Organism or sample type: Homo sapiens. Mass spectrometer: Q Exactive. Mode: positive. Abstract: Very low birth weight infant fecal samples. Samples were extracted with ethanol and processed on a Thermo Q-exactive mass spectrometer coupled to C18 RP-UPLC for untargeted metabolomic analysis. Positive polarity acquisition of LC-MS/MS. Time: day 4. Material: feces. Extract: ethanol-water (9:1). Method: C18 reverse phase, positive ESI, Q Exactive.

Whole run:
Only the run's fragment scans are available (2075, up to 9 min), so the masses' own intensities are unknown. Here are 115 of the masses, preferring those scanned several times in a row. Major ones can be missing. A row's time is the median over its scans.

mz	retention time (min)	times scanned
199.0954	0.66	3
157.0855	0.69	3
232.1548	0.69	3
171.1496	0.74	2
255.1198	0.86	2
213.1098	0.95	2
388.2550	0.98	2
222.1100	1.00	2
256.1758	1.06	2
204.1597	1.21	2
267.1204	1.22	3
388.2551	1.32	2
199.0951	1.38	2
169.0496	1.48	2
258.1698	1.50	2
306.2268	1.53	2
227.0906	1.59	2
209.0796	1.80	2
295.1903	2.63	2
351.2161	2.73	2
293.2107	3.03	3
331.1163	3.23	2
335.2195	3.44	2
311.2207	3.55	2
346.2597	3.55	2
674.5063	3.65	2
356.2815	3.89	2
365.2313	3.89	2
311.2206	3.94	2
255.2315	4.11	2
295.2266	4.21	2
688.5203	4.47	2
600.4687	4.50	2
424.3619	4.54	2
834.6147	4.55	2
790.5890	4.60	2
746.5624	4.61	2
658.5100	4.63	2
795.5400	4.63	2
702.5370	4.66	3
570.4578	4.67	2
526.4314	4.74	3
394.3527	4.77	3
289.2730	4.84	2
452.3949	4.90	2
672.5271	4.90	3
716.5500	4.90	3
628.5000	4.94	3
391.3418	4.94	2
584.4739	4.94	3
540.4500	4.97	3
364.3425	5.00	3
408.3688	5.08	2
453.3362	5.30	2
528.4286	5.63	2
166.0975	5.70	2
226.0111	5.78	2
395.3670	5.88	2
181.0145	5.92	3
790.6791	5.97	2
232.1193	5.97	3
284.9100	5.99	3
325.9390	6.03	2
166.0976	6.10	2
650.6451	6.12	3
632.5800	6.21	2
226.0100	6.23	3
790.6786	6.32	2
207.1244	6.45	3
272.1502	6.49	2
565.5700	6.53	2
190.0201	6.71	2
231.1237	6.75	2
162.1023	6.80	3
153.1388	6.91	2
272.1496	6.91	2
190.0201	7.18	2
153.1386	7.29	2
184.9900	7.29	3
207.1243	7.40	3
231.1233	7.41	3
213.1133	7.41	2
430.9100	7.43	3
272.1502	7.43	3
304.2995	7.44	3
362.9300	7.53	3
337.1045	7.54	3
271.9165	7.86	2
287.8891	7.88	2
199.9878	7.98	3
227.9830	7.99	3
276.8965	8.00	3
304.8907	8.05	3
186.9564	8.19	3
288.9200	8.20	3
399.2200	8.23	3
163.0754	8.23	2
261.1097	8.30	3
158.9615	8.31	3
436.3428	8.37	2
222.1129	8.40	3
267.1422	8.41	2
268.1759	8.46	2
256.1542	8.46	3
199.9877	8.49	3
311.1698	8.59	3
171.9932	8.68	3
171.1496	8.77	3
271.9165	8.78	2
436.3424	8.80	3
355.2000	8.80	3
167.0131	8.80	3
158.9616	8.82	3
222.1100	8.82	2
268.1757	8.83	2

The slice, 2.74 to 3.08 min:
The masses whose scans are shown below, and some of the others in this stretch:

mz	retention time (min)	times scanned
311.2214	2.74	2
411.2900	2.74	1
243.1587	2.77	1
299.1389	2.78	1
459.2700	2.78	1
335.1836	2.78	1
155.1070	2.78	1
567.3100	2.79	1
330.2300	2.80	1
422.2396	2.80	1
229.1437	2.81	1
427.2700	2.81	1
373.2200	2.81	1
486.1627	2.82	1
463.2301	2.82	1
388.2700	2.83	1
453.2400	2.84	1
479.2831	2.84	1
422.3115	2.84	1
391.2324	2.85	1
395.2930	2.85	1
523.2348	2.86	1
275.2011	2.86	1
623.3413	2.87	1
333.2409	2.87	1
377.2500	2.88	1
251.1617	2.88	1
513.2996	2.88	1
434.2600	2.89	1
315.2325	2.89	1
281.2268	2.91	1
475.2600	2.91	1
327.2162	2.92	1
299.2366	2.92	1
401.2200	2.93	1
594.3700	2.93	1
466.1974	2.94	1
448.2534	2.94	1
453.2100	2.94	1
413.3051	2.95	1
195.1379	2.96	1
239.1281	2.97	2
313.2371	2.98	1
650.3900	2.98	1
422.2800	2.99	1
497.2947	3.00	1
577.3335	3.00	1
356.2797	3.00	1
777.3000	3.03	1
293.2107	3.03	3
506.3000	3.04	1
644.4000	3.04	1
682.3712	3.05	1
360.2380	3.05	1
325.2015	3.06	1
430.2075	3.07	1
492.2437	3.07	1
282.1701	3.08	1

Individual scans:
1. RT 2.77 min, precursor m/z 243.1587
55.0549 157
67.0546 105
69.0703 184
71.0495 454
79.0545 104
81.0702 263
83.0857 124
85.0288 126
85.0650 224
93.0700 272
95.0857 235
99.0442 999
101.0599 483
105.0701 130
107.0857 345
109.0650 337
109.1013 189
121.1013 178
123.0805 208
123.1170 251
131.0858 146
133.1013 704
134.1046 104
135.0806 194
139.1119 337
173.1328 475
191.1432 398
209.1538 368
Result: Ion C13H23O4+, likely [M+H]+ of C13H22O4; structure open. (p = 0.89).
Fragment ions: 139.1119: C9H15O+ | 133.1013: C10H13+ | 131.0858: C10H11+ | 123.1170: C9H15+ | 123.0805: C8H11O+ | 121.1013: C9H13+ | 109.1013: C8H13+ | 109.0650: C7H9O+ | 107.0857: C8H11+ | 105.0701: C8H9+ | 101.0599: C5H9O2+ | 99.0442: C5H7O2+ | 95.0857: C7H11+ | 93.0700: C7H9+ | 85.0650: C5H9O+ | 85.0288: C4H5O2+ | 83.0857: C6H11+ | 81.0702: C6H9+ | 79.0545: C6H7+ | 71.0495: C4H7O+ | 69.0703: C5H9+ | 67.0546: C5H7+ | 55.0549: C4H7+

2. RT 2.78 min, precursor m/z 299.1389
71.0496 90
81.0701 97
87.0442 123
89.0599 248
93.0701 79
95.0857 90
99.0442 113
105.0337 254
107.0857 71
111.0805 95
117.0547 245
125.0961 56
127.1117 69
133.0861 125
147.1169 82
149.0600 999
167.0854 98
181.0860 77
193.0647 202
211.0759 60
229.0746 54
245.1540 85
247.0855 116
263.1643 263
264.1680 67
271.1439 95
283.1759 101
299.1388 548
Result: Tentative composition C17H19N2O3+. A better scan would help confirm this. (p = 0.67).
Fragment ions: 299.1388: precursor | 271.1439: C16H19N2O2+ (CO lost) | 247.0855: C16H11N2O+ | 211.0759: C14H11O2+ (C3H8N2O lost) | 193.0647: C14H9O+ | 181.0860: C10H13O3+ | 167.0854: C13H11+ | 149.0600: C9H9O2+ | 147.1169: C11H15+ | 125.0961: C8H13O+ | 117.0547: C5H9O3+ | 111.0805: C7H11O+ | 107.0857: C8H11+ | 105.0337: C7H5O+ | 99.0442: C5H7O2+ | 95.0857: C7H11+ | 93.0701: C7H9+ | 87.0442: C4H7O2+ | 81.0701: C6H9+ | 71.0496: C4H7O+

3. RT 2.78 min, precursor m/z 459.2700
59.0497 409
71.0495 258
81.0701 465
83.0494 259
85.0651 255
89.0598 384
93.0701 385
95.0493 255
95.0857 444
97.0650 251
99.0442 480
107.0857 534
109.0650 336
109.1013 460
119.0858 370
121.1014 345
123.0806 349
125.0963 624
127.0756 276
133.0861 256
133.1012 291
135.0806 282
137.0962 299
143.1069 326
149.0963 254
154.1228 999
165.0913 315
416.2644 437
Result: Ion C22H39N2O8+, likely [M+H]+ of C22H38N2O8; structure open. A better scan would help confirm this. (p = 0.87).
Fragment ions: 416.2644: C21H38NO7+ (HNCO lost) | 165.0913: C10H13O2+ | 154.1228: C9H16NO+ | 149.0963: C10H13O+ | 143.1069: C8H15O2+ | 137.0962: C9H13O+ | 135.0806: C9H11O+ | 133.1012: C10H13+ | 133.0861: C6H13O3+ | 127.0756: C7H11O2+ | 125.0963: C8H13O+ | 123.0806: C8H11O+ | 121.1014: C9H13+ | 119.0858: C9H11+ | 109.1013: C8H13+ | 109.0650: C7H9O+ | 107.0857: C8H11+ | 99.0442: C5H7O2+ | 97.0650: C6H9O+ | 95.0857: C7H11+ | 95.0493: C6H7O+ | 93.0701: C7H9+ | 89.0598: C4H9O2+ | 85.0651: C5H9O+ | 83.0494: C5H7O+ | 81.0701: C6H9+ | 71.0495: C4H7O+ | 59.0497: C3H7O+

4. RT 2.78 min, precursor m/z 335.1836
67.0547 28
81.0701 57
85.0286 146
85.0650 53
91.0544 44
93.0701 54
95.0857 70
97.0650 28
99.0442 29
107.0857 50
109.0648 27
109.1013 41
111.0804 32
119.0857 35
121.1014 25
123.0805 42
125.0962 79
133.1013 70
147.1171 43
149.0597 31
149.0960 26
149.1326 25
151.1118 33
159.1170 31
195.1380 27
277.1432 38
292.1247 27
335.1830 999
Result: Ion C17H28NaO5+, likely [M+Na]+ of C17H28O5; structure open. (p = 0.74).
Possible structures for C17H28O5 [M+Na]+ (probability): Arteether, CCOC1OC2OC3(C)CCC4C(C)CCC(C1C)C24OO3 9% | C=CCC1(C)C2OC(C)(C)OC2OC1(C)C1COC(C)(C)O1 6% | not listed 85%
Fragment ions: 335.1830: precursor | 195.1380: C12H19O2+ | 159.1170: C12H15+ | 151.1118: C10H15O+ | 149.1326: C11H17+ | 149.0960: C10H13O+ | 149.0597: C9H9O2+ | 147.1171: C11H15+ | 133.1013: C10H13+ | 125.0962: C8H13O+ | 123.0805: C8H11O+ | 121.1014: C9H13+ | 119.0857: C9H11+ | 111.0804: C7H11O+ | 109.1013: C8H13+ | 109.0648: C7H9O+ | 107.0857: C8H11+ | 99.0442: C5H7O2+ | 97.0650: C6H9O+ | 95.0857: C7H11+ | 93.0701: C7H9+ | 91.0544: C7H7+ | 85.0650: C5H9O+ | 85.0286: C4H5O2+ | 81.0701: C6H9+ | 67.0547: C5H7+

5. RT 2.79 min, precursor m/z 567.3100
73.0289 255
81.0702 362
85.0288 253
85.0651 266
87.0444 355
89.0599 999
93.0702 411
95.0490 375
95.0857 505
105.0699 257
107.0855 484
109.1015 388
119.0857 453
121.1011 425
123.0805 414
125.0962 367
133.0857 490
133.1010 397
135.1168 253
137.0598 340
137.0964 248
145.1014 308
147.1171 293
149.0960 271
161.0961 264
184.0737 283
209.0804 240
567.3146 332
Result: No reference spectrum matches. No confident formula. Small ions: 147.1171 C11H15+, 145.1014 C11H13+, 135.1168 C10H15+, 133.1010 C10H13+, 121.1011 C9H13+, 119.0857 C9H11+, 109.1015 C8H13+, 107.0855 C8H11+, 105.0699 C8H9+, 95.0857 C7H11+, 93.0702 C7H9+, 89.0599 C4H9O2+, 87.0444 C4H7O2+, 85.0288 C4H5O2+, 81.0702 C6H9+, 73.0289 C3H5O2+.

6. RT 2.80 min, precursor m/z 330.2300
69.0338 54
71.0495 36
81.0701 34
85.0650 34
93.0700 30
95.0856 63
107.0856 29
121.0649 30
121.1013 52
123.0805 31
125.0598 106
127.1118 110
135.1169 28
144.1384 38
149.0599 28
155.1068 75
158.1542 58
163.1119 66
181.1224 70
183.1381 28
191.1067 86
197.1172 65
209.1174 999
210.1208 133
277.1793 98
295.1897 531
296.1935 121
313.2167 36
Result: Elutes with scan 4, and together they fit one molecule, C17H28O5, as [M+Na]+ there and [M+NH4]+ here. That would make the ion C17H32NO5+.

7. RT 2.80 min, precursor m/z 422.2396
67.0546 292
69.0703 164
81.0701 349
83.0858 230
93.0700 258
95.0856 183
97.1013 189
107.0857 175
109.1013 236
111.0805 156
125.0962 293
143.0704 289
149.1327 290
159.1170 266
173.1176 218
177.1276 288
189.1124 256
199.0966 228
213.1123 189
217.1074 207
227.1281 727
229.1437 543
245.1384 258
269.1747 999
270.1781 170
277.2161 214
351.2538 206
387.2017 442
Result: Tentative composition C19H36NO9+.
Fragment ions: 387.2017: C19H31O8+ (H2O + NH3 lost) | 277.2161: C18H29O2+ | 269.1747: C15H25O4+ | 245.1384: C12H21O5+ | 229.1437: C12H21O4+ | 227.1281: C12H19O4+ | 217.1074: C10H17O5+ | 213.1123: C11H17O4+ | 199.0966: C10H15O4+ | 189.1124: C9H17O4+ | 177.1276: C12H17O+ | 173.1176: C9H17O3+ | 159.1170: C12H15+ | 149.1327: C11H17+ | 143.0704: C7H11O3+ | 125.0962: C8H13O+ | 111.0805: C7H11O+ | 109.1013: C8H13+ | 107.0857: C8H11+ | 97.1013: C7H13+ | 95.0856: C7H11+ | 93.0700: C7H9+ | 83.0858: C6H11+ | 81.0701: C6H9+ | 69.0703: C5H9+ | 67.0546: C5H7+

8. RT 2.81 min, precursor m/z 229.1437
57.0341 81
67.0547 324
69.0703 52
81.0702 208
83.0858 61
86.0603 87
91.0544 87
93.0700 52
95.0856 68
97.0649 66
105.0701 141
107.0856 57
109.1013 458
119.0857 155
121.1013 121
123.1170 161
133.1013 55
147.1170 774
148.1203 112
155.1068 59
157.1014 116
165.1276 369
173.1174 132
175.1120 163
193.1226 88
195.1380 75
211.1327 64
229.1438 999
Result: Tentatively the lipid FA 12:2;O2 (C12H20O4, [M+H]+). (p = 0.68).
Fragment ions: 229.1438: precursor | 211.1327: C12H19O3+ (H2O lost) | 193.1226: C12H17O2+ (2 H2O lost) | 175.1120: C12H15O+ (3 H2O lost) | 173.1174: C9H17O3+ (C3H4O lost) | 165.1276: C11H17O+ (CH2O2 + H2O lost) | 157.1014: C12H13+ | 155.1068: C9H15O2+ (C3H6O2 lost) | 147.1170: C11H15+ | 133.1013: C10H13+ | 123.1170: C9H15+ | 121.1013: C9H13+ | 119.0857: C9H11+ | 109.1013: C8H13+ | 107.0856: C8H11+ | 105.0701: C8H9+ | 97.0649: C6H9O+ | 95.0856: C7H11+ | 93.0700: C7H9+ | 91.0544: C7H7+ | 83.0858: C6H11+ | 81.0702: C6H9+ | 69.0703: C5H9+ | 67.0547: C5H7+ | 57.0341: C3H5O+

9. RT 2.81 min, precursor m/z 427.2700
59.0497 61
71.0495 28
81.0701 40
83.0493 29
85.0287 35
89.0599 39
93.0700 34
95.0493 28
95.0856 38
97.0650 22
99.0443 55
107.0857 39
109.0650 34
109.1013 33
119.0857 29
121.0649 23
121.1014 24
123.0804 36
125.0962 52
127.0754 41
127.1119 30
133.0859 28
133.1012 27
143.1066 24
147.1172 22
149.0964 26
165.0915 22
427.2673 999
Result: Tentative composition C21H40NaO7+. This ion alone may not settle the call. (p = 0.62).
Fragment ions: 427.2673: precursor | 165.0915: C10H13O2+ | 149.0964: C10H13O+ | 147.1172: C11H15+ | 143.1066: C8H15O2+ | 133.1012: C10H13+ | 133.0859: C6H13O3+ | 127.1119: C8H15O+ | 127.0754: C7H11O2+ | 125.0962: C8H13O+ | 123.0804: C8H11O+ | 121.1014: C9H13+ | 121.0649: C8H9O+ | 119.0857: C9H11+ | 109.1013: C8H13+ | 109.0650: C7H9O+ | 107.0857: C8H11+ | 99.0443: C5H7O2+ | 97.0650: C6H9O+ | 95.0856: C7H11+ | 95.0493: C6H7O+ | 93.0700: C7H9+ | 89.0599: C4H9O2+ | 85.0287: C4H5O2+ | 83.0493: C5H7O+ | 81.0701: C6H9+ | 71.0495: C4H7O+ | 59.0497: C3H7O+

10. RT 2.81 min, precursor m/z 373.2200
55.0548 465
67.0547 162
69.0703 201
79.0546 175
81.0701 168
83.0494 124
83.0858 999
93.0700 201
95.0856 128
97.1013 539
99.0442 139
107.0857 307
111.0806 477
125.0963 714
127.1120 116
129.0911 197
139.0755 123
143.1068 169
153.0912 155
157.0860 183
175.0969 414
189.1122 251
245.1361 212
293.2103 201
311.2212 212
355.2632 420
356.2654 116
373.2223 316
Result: Ion C19H33O7+, likely [M+H]+ of C19H32O7; structure open. (p = 0.70).
Fragment ions: 373.2223: precursor | 311.2212: C18H31O4+ (CH2O3 lost) | 293.2103: C18H29O3+ (CH4O4 lost) | 189.1122: C9H17O4+ | 175.0969: C8H15O4+ | 157.0860: C8H13O3+ | 153.0912: C9H13O2+ | 143.1068: C8H15O2+ | 139.0755: C8H11O2+ | 129.0911: C7H13O2+ | 127.1120: C8H15O+ | 125.0963: C8H13O+ | 111.0806: C7H11O+ | 107.0857: C8H11+ | 99.0442: C5H7O2+ | 97.1013: C7H13+ | 95.0856: C7H11+ | 93.0700: C7H9+ | 83.0858: C6H11+ | 83.0494: C5H7O+ | 81.0701: C6H9+ | 79.0546: C6H7+ | 69.0703: C5H9+ | 67.0547: C5H7+ | 55.0548: C4H7+

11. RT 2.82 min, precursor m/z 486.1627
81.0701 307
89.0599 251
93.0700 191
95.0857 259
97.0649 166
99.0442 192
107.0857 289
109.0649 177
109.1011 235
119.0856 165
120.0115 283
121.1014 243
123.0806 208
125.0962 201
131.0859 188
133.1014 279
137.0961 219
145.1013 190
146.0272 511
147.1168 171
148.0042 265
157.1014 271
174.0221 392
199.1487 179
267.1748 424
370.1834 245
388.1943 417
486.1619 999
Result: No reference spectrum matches. No confident formula. Small ions: 157.1014 C12H13+, 147.1168 C11H15+, 145.1013 C11H13+, 133.1014 C10H13+, 131.0859 C10H11+, 121.1014 C9H13+, 119.0856 C9H11+, 109.1011 C8H13+, 107.0857 C8H11+, 95.0857 C7H11+, 93.0700 C7H9+, 89.0599 C4H9O2+, 81.0701 C6H9+.

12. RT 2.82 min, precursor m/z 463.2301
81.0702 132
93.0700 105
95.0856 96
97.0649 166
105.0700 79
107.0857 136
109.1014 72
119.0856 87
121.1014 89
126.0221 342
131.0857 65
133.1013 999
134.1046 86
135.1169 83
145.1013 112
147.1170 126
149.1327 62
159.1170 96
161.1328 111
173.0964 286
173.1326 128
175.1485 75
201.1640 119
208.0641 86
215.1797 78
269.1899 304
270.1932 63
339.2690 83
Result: Ion C25H35O8+, likely [M+H]+ of C25H34O8; structure open. (p = 0.88).
Possible structures for C25H34O8 [M+H]+ (probability): 6-dehydrotestosterone 17-glucosiduronic acid, CC12CCC(=O)C=C1C=CC1C2CCC2(C)C(OC3OC(C(=O)O)C(O)C(O)C3O)CCC12 47% | CC(=O)OC1CCC2C3CCC4=CC(=O)CCC4(C)C3C(OC(=O)CCOC(=O)O)CC12C 5% | CC12CCC3C(CC=C4C=C(OC5OC(C(=O)O)C(O)C(O)C5O)CCC43C)C1CCC2=O 4% | not listed 44%
Fragment ions: 269.1899: C19H25O+ | 215.1797: C16H23+ | 201.1640: C15H21+ | 175.1485: C13H19+ | 173.1326: C13H17+ | 173.0964: C12H13O+ | 161.1328: C12H17+ | 159.1170: C12H15+ | 149.1327: C11H17+ | 147.1170: C11H15+ | 145.1013: C11H13+ | 135.1169: C10H15+ | 133.1013: C10H13+ | 131.0857: C10H11+ | 121.1014: C9H13+ | 119.0856: C9H11+ | 109.1014: C8H13+ | 107.0857: C8H11+ | 105.0700: C8H9+ | 97.0649: C6H9O+ | 95.0856: C7H11+ | 93.0700: C7H9+ | 81.0702: C6H9+

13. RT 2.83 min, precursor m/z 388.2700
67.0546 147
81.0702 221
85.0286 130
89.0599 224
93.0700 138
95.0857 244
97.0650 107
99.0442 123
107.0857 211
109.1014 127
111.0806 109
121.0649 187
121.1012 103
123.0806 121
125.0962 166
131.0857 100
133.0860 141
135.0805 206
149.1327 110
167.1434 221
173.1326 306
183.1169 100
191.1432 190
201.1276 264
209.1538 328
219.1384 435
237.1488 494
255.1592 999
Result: Ion C20H38NO6+, likely [M+NH4]+ of C20H34O6; structure open. A better scan would help confirm this. (p = 0.78).
Fragment ions: 255.1592: C14H23O4+ | 209.1538: C13H21O2+ | 201.1276: C14H17O+ | 191.1432: C13H19O+ | 183.1169: C14H15+ | 173.1326: C13H17+ | 167.1434: C11H19O+ | 149.1327: C11H17+ | 135.0805: C9H11O+ | 133.0860: C6H13O3+ | 131.0857: C10H11+ | 125.0962: C8H13O+ | 123.0806: C8H11O+ | 121.1012: C9H13+ | 121.0649: C8H9O+ | 111.0806: C7H11O+ | 109.1014: C8H13+ | 107.0857: C8H11+ | 99.0442: C5H7O2+ | 97.0650: C6H9O+ | 95.0857: C7H11+ | 93.0700: C7H9+ | 89.0599: C4H9O2+ | 85.0286: C4H5O2+ | 81.0702: C6H9+ | 67.0546: C5H7+

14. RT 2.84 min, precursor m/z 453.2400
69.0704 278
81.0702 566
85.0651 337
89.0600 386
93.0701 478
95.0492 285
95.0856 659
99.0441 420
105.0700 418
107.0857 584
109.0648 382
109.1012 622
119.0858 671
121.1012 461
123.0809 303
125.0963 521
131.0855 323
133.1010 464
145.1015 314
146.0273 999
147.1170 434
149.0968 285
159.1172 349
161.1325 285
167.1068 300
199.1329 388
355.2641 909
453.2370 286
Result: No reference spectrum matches. Ranked ion formulas (unconfirmed): C24H38O6P+ 0.32. Mass differences fit H3PO4 to 355.2641. Small ions: 161.1325 C12H17+, 159.1172 C12H15+, 149.0968 C10H13O+, 147.1170 C11H15+, 145.1015 C11H13+, 133.1010 C10H13+, 131.0855 C10H11+, 121.1012 C9H13+, 119.0858 C9H11+, 109.1012 C8H13+, 107.0857 C8H11+, 105.0700 C8H9+, 95.0856 C7H11+, 93.0701 C7H9+, 89.0600 C4H9O2+, 81.0702 C6H9+, 69.0704 C5H9+.

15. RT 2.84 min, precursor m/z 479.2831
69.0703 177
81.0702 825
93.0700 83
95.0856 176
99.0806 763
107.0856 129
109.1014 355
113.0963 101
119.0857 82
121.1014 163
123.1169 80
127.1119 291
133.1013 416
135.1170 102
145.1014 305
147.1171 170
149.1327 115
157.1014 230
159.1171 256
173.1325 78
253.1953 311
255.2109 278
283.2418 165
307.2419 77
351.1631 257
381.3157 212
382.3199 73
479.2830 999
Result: Tentative composition C27H43O5S+. (p = 0.56).
Fragment ions: 479.2830: precursor | 381.3157: C27H41O+ (H2O4S lost) | 351.1631: C19H27O4S+ | 307.2419: C23H31+ | 283.2418: C21H31+ | 255.2109: C19H27+ | 253.1953: C19H25+ | 173.1325: C13H17+ | 159.1171: C12H15+ | 157.1014: C12H13+ | 149.1327: C11H17+ | 147.1171: C11H15+ | 145.1014: C11H13+ | 135.1170: C10H15+ | 133.1013: C10H13+ | 127.1119: C8H15O+ | 123.1169: C9H15+ | 121.1014: C9H13+ | 119.0857: C9H11+ | 113.0963: C7H13O+ | 109.1014: C8H13+ | 107.0856: C8H11+ | 99.0806: C6H11O+ | 95.0856: C7H11+ | 93.0700: C7H9+ | 81.0702: C6H9+ | 69.0703: C5H9+

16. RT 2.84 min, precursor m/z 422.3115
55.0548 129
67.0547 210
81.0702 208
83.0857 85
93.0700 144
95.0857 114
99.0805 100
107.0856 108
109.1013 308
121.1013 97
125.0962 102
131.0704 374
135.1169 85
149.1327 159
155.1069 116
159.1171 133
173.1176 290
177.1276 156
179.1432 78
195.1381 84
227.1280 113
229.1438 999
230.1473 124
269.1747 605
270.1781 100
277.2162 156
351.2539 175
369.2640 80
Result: Likely the lipid MG 18:1;O3 (C21H40O7, [M+NH4]+). (p = 0.73).
Fragment ions: 369.2640: C21H37O5+ (2 H2O + NH3 lost) | 351.2539: C21H35O4+ | 277.2162: C18H29O2+ | 229.1438: C12H21O4+ | 227.1280: C12H19O4+ | 195.1381: C12H19O2+ | 179.1432: C12H19O+ | 177.1276: C12H17O+ | 173.1176: C9H17O3+ | 159.1171: C12H15+ | 155.1069: C9H15O2+ | 149.1327: C11H17+ | 135.1169: C10H15+ | 131.0704: C6H11O3+ | 125.0962: C8H13O+ | 121.1013: C9H13+ | 109.1013: C8H13+ | 107.0856: C8H11+ | 99.0805: C6H11O+ | 95.0857: C7H11+ | 93.0700: C7H9+ | 83.0857: C6H11+ | 81.0702: C6H9+ | 67.0547: C5H7+ | 55.0548: C4H7+

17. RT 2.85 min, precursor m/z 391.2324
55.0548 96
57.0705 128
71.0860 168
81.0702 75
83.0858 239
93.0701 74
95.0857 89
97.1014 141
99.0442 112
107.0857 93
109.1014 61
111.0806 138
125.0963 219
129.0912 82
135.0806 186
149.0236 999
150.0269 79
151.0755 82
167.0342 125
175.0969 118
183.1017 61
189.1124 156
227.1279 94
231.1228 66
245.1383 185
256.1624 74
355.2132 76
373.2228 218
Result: Tentative composition C19H35O8+.
Fragment ions: 373.2228: C19H33O7+ (H2O lost) | 355.2132: C19H31O6+ (2 H2O lost) | 245.1383: C12H21O5+ | 231.1228: C11H19O5+ | 227.1279: C12H19O4+ | 189.1124: C9H17O4+ | 183.1017: C10H15O3+ | 175.0969: C8H15O4+ | 167.0342: C8H7O4+ | 151.0755: C9H11O2+ | 149.0236: C8H5O3+ | 135.0806: C9H11O+ | 129.0912: C7H13O2+ | 125.0963: C8H13O+ | 111.0806: C7H11O+ | 109.1014: C8H13+ | 107.0857: C8H11+ | 99.0442: C5H7O2+ | 97.1014: C7H13+ | 95.0857: C7H11+ | 93.0701: C7H9+ | 83.0858: C6H11+ | 81.0702: C6H9+ | 71.0860: C5H11+ | 57.0705: C4H9+ | 55.0548: C4H7+

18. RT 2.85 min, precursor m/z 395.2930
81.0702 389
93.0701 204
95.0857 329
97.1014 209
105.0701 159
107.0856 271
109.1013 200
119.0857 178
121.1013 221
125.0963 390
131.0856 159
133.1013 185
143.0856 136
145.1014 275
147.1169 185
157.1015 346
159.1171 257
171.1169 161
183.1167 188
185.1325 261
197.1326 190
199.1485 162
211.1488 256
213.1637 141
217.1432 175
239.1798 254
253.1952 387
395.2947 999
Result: Tentative composition C27H39O2+. A better scan would help confirm this. (p = 0.88).
Fragment ions: 395.2947: precursor | 253.1952: C19H25+ | 239.1798: C18H23+ | 213.1637: C16H21+ | 211.1488: C16H19+ | 199.1485: C15H19+ | 197.1326: C15H17+ | 185.1325: C14H17+ | 183.1167: C14H15+ | 171.1169: C13H15+ | 159.1171: C12H15+ | 157.1015: C12H13+ | 147.1169: C11H15+ | 145.1014: C11H13+ | 143.0856: C11H11+ | 133.1013: C10H13+ | 131.0856: C10H11+ | 125.0963: C8H13O+ | 121.1013: C9H13+ | 119.0857: C9H11+ | 109.1013: C8H13+ | 107.0856: C8H11+ | 105.0701: C8H9+ | 97.1014: C7H13+ | 95.0857: C7H11+ | 93.0701: C7H9+ | 81.0702: C6H9+

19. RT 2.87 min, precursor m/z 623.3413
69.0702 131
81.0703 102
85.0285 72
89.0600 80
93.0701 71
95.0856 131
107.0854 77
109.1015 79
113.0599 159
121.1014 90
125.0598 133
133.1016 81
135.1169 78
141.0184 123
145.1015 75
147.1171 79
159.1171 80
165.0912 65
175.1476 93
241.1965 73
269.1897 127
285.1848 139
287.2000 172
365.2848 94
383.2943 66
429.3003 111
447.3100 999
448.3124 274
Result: Ion C33H51O11+, likely [M+H]+ of C33H50O11; structure open. (p = 0.98). Likely class: Steroids and steroid derivatives.
Fragment ions: 447.3100: C27H43O5+ | 429.3003: C27H41O4+ | 383.2943: C26H39O2+ | 365.2848: C26H37O+ | 287.2000: C19H27O2+ | 285.1848: C19H25O2+ | 269.1897: C19H25O+ | 241.1965: C18H25+ | 175.1476: C13H19+ | 165.0912: C10H13O2+ | 159.1171: C12H15+ | 147.1171: C11H15+ | 145.1015: C11H13+ | 141.0184: C6H5O4+ | 135.1169: C10H15+ | 133.1016: C10H13+ | 125.0598: C7H9O2+ | 121.1014: C9H13+ | 113.0599: C6H9O2+ | 109.1015: C8H13+ | 107.0854: C8H11+ | 95.0856: C7H11+ | 93.0701: C7H9+ | 89.0600: C4H9O2+ | 85.0285: C4H5O2+ | 81.0703: C6H9+ | 69.0702: C5H9+

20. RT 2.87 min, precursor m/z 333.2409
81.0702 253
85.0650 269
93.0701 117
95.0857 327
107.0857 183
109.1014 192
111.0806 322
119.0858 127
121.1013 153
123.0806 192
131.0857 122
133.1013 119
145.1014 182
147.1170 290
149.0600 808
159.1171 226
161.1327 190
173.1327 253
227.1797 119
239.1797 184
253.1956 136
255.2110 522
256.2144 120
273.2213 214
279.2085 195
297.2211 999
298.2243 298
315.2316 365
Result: Ion C21H33O3+, likely [M+H]+ of C21H32O3; structure open. (p = 0.77).
Possible structures for C21H32O3 [M+H]+ (probability): 17-Hydroxypregnane-3,20-dione, CC(=O)C1(O)CCC2C3CCC4CC(=O)CCC4(C)C3CCC21C 6% | Alfaxalone, CC(=O)C1CCC2C3CCC4CC(O)CCC4(C)C3C(=O)CC12C 4% | not listed 90%
Fragment ions: 315.2316: C21H31O2+ (H2O lost) | 297.2211: C21H29O+ (2 H2O lost) | 273.2213: C19H29O+ (C2H4O2 lost) | 255.2110: C19H27+ (C2H6O3 lost) | 253.1956: C19H25+ | 239.1797: C18H23+ | 227.1797: C17H23+ | 173.1327: C13H17+ | 161.1327: C12H17+ | 159.1171: C12H15+ | 149.0600: C9H9O2+ | 147.1170: C11H15+ | 145.1014: C11H13+ | 133.1013: C10H13+ | 131.0857: C10H11+ | 123.0806: C8H11O+ | 121.1013: C9H13+ | 119.0858: C9H11+ | 111.0806: C7H11O+ | 109.1014: C8H13+ | 107.0857: C8H11+ | 95.0857: C7H11+ | 93.0701: C7H9+ | 85.0650: C5H9O+ | 81.0702: C6H9+

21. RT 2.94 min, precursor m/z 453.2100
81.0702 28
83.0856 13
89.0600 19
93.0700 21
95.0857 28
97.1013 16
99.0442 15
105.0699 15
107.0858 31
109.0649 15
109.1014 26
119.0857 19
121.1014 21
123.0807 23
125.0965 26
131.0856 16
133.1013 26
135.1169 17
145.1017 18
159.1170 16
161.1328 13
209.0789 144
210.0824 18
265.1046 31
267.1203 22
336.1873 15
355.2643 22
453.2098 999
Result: Ion C21H34NaO9+, likely [M+Na]+ of C21H34O9; structure open. (p = 0.96).
Fragment ions: 453.2098: precursor | 267.1203: C12H20NaO5+ | 265.1046: C12H18NaO5+ | 209.0789: C9H14NaO4+ | 161.1328: C12H17+ | 159.1170: C12H15+ | 145.1017: C11H13+ | 135.1169: C10H15+ | 133.1013: C10H13+ | 131.0856: C10H11+ | 125.0965: C8H13O+ | 123.0807: C8H11O+ | 121.1014: C9H13+ | 119.0857: C9H11+ | 109.1014: C8H13+ | 109.0649: C7H9O+ | 107.0858: C8H11+ | 105.0699: C8H9+ | 99.0442: C5H7O2+ | 97.1013: C7H13+ | 95.0857: C7H11+ | 93.0700: C7H9+ | 89.0600: C4H9O2+ | 83.0856: C6H11+ | 81.0702: C6H9+

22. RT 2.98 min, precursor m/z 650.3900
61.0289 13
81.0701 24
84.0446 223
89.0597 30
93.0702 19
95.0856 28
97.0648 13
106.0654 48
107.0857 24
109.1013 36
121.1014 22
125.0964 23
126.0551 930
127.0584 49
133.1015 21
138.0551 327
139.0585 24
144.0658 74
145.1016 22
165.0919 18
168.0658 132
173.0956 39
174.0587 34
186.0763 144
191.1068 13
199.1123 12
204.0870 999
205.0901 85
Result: The ion is C35H56NO10+. (p = 0.94).
Fragment ions: 204.0870: C8H14NO5+ | 186.0763: C8H12NO4+ | 168.0658: C8H10NO3+ | 144.0658: C6H10NO3+ | 138.0551: C7H8NO2+ | 126.0551: C6H8NO2+ | 106.0654: C7H8N+ | 84.0446: C4H6NO+

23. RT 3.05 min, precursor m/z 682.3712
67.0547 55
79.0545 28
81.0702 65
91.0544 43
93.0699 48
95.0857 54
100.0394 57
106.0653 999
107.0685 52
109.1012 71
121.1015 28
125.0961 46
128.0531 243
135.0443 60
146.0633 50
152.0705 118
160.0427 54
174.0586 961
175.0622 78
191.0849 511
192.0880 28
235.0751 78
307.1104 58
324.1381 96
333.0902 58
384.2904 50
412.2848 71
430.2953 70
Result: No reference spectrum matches. No confident formula. Small ions: 109.1012 C8H13+, 106.0653 C7H8N+, 100.0394 C4H6NO2+, 95.0857 C7H11+, 81.0702 C6H9+, 67.0547 C5H7+.

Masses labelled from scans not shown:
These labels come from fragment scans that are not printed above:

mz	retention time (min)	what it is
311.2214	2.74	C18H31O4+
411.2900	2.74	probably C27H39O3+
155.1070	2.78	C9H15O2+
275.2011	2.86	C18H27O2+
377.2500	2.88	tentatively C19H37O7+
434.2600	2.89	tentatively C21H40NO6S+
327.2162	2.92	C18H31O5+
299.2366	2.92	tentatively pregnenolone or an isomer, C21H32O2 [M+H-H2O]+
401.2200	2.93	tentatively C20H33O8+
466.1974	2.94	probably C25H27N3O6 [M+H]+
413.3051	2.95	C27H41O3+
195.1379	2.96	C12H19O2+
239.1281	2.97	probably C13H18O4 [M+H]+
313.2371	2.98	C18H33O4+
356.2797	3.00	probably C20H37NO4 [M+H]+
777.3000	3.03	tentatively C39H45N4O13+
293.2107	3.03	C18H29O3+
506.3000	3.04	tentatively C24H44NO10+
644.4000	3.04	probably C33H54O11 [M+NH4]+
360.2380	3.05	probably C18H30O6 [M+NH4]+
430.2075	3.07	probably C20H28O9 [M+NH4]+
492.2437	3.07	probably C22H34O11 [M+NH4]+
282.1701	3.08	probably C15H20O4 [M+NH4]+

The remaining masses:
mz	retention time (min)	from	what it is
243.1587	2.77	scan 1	probably C13H22O4 [M+H]+
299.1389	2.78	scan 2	tentatively C17H19N2O3+
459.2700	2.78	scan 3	probably C22H38N2O8 [M+H]+
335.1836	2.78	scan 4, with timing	probably [M+Na]+ of the molecule that gives 330.2300 (C17H28O5)
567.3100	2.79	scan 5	unknown
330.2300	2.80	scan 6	probably C17H28O5 [M+NH4]+ (the spectrum may be mixed)
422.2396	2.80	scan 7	tentatively C19H36NO9+
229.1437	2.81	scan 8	tentatively FA 12:2;O2, C12H20O4 [M+H]+
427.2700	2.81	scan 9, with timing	probably [M+Na]+ of the molecule that gives 422.3115 (likely MG 18:1;O3)
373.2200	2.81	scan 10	probably C19H32O7 [M+H]+
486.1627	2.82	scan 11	unknown
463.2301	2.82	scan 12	probably C25H34O8 [M+H]+
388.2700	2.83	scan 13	probably C20H34O6 [M+NH4]+
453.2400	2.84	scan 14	unknown
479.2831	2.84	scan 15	tentatively C27H43O5S+
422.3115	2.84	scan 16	likely MG 18:1;O3, C21H40O7 [M+NH4]+
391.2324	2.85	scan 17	tentatively C19H35O8+
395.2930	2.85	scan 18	tentatively C27H39O2+
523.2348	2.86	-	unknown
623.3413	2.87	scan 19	probably C33H50O11 [M+H]+
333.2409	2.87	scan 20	probably C21H32O3 [M+H]+
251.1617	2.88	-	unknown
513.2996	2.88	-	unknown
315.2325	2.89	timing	probably [M+H-H2O]+ of the molecule that gives 333.2409 (C21H32O3)
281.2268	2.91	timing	probably [M+H-2H2O]+ of the molecule that gives 299.2366 (tentatively pregnenolone or an isomer)
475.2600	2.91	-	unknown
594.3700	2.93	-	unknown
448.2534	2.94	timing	probably [M+NH4]+ of the molecule that gives 453.2100 (C21H34O9)
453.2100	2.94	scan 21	probably C21H34O9 [M+Na]+
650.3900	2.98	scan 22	C35H56NO10+
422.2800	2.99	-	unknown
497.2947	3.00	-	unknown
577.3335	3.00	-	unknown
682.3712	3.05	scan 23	unknown
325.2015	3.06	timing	probably [M+H-H2O]+ of the molecule that gives 360.2380 (C18H30O6)

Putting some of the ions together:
- At 2.80 min, 2 masses probably come from one molecule, C17H28O5: 330.2300 [M+NH4]+ and 335.1836 [M+Na]+.
- At 2.84 min, 2 masses probably come from one molecule, likely MG 18:1;O3 (C21H40O7): 422.3115 [M+NH4]+ and 427.2700 [M+Na]+.
- At 2.87 min, 2 masses probably come from one molecule, C21H32O3: 333.2409 [M+H]+ and 315.2325 [M+H-H2O]+.
- At 2.92 min, 2 masses probably come from one molecule, tentatively pregnenolone or an isomer (C21H32O2): 299.2366 [M+H-H2O]+ and 281.2268 [M+H-2H2O]+.
- At 2.94 min, 2 masses probably come from one molecule, C21H34O9: 453.2100 [M+Na]+ and 448.2534 [M+NH4]+.
- At 3.05 min, 2 masses probably come from one molecule, C18H30O6: 360.2380 [M+NH4]+ and 325.2015 [M+H-H2O]+.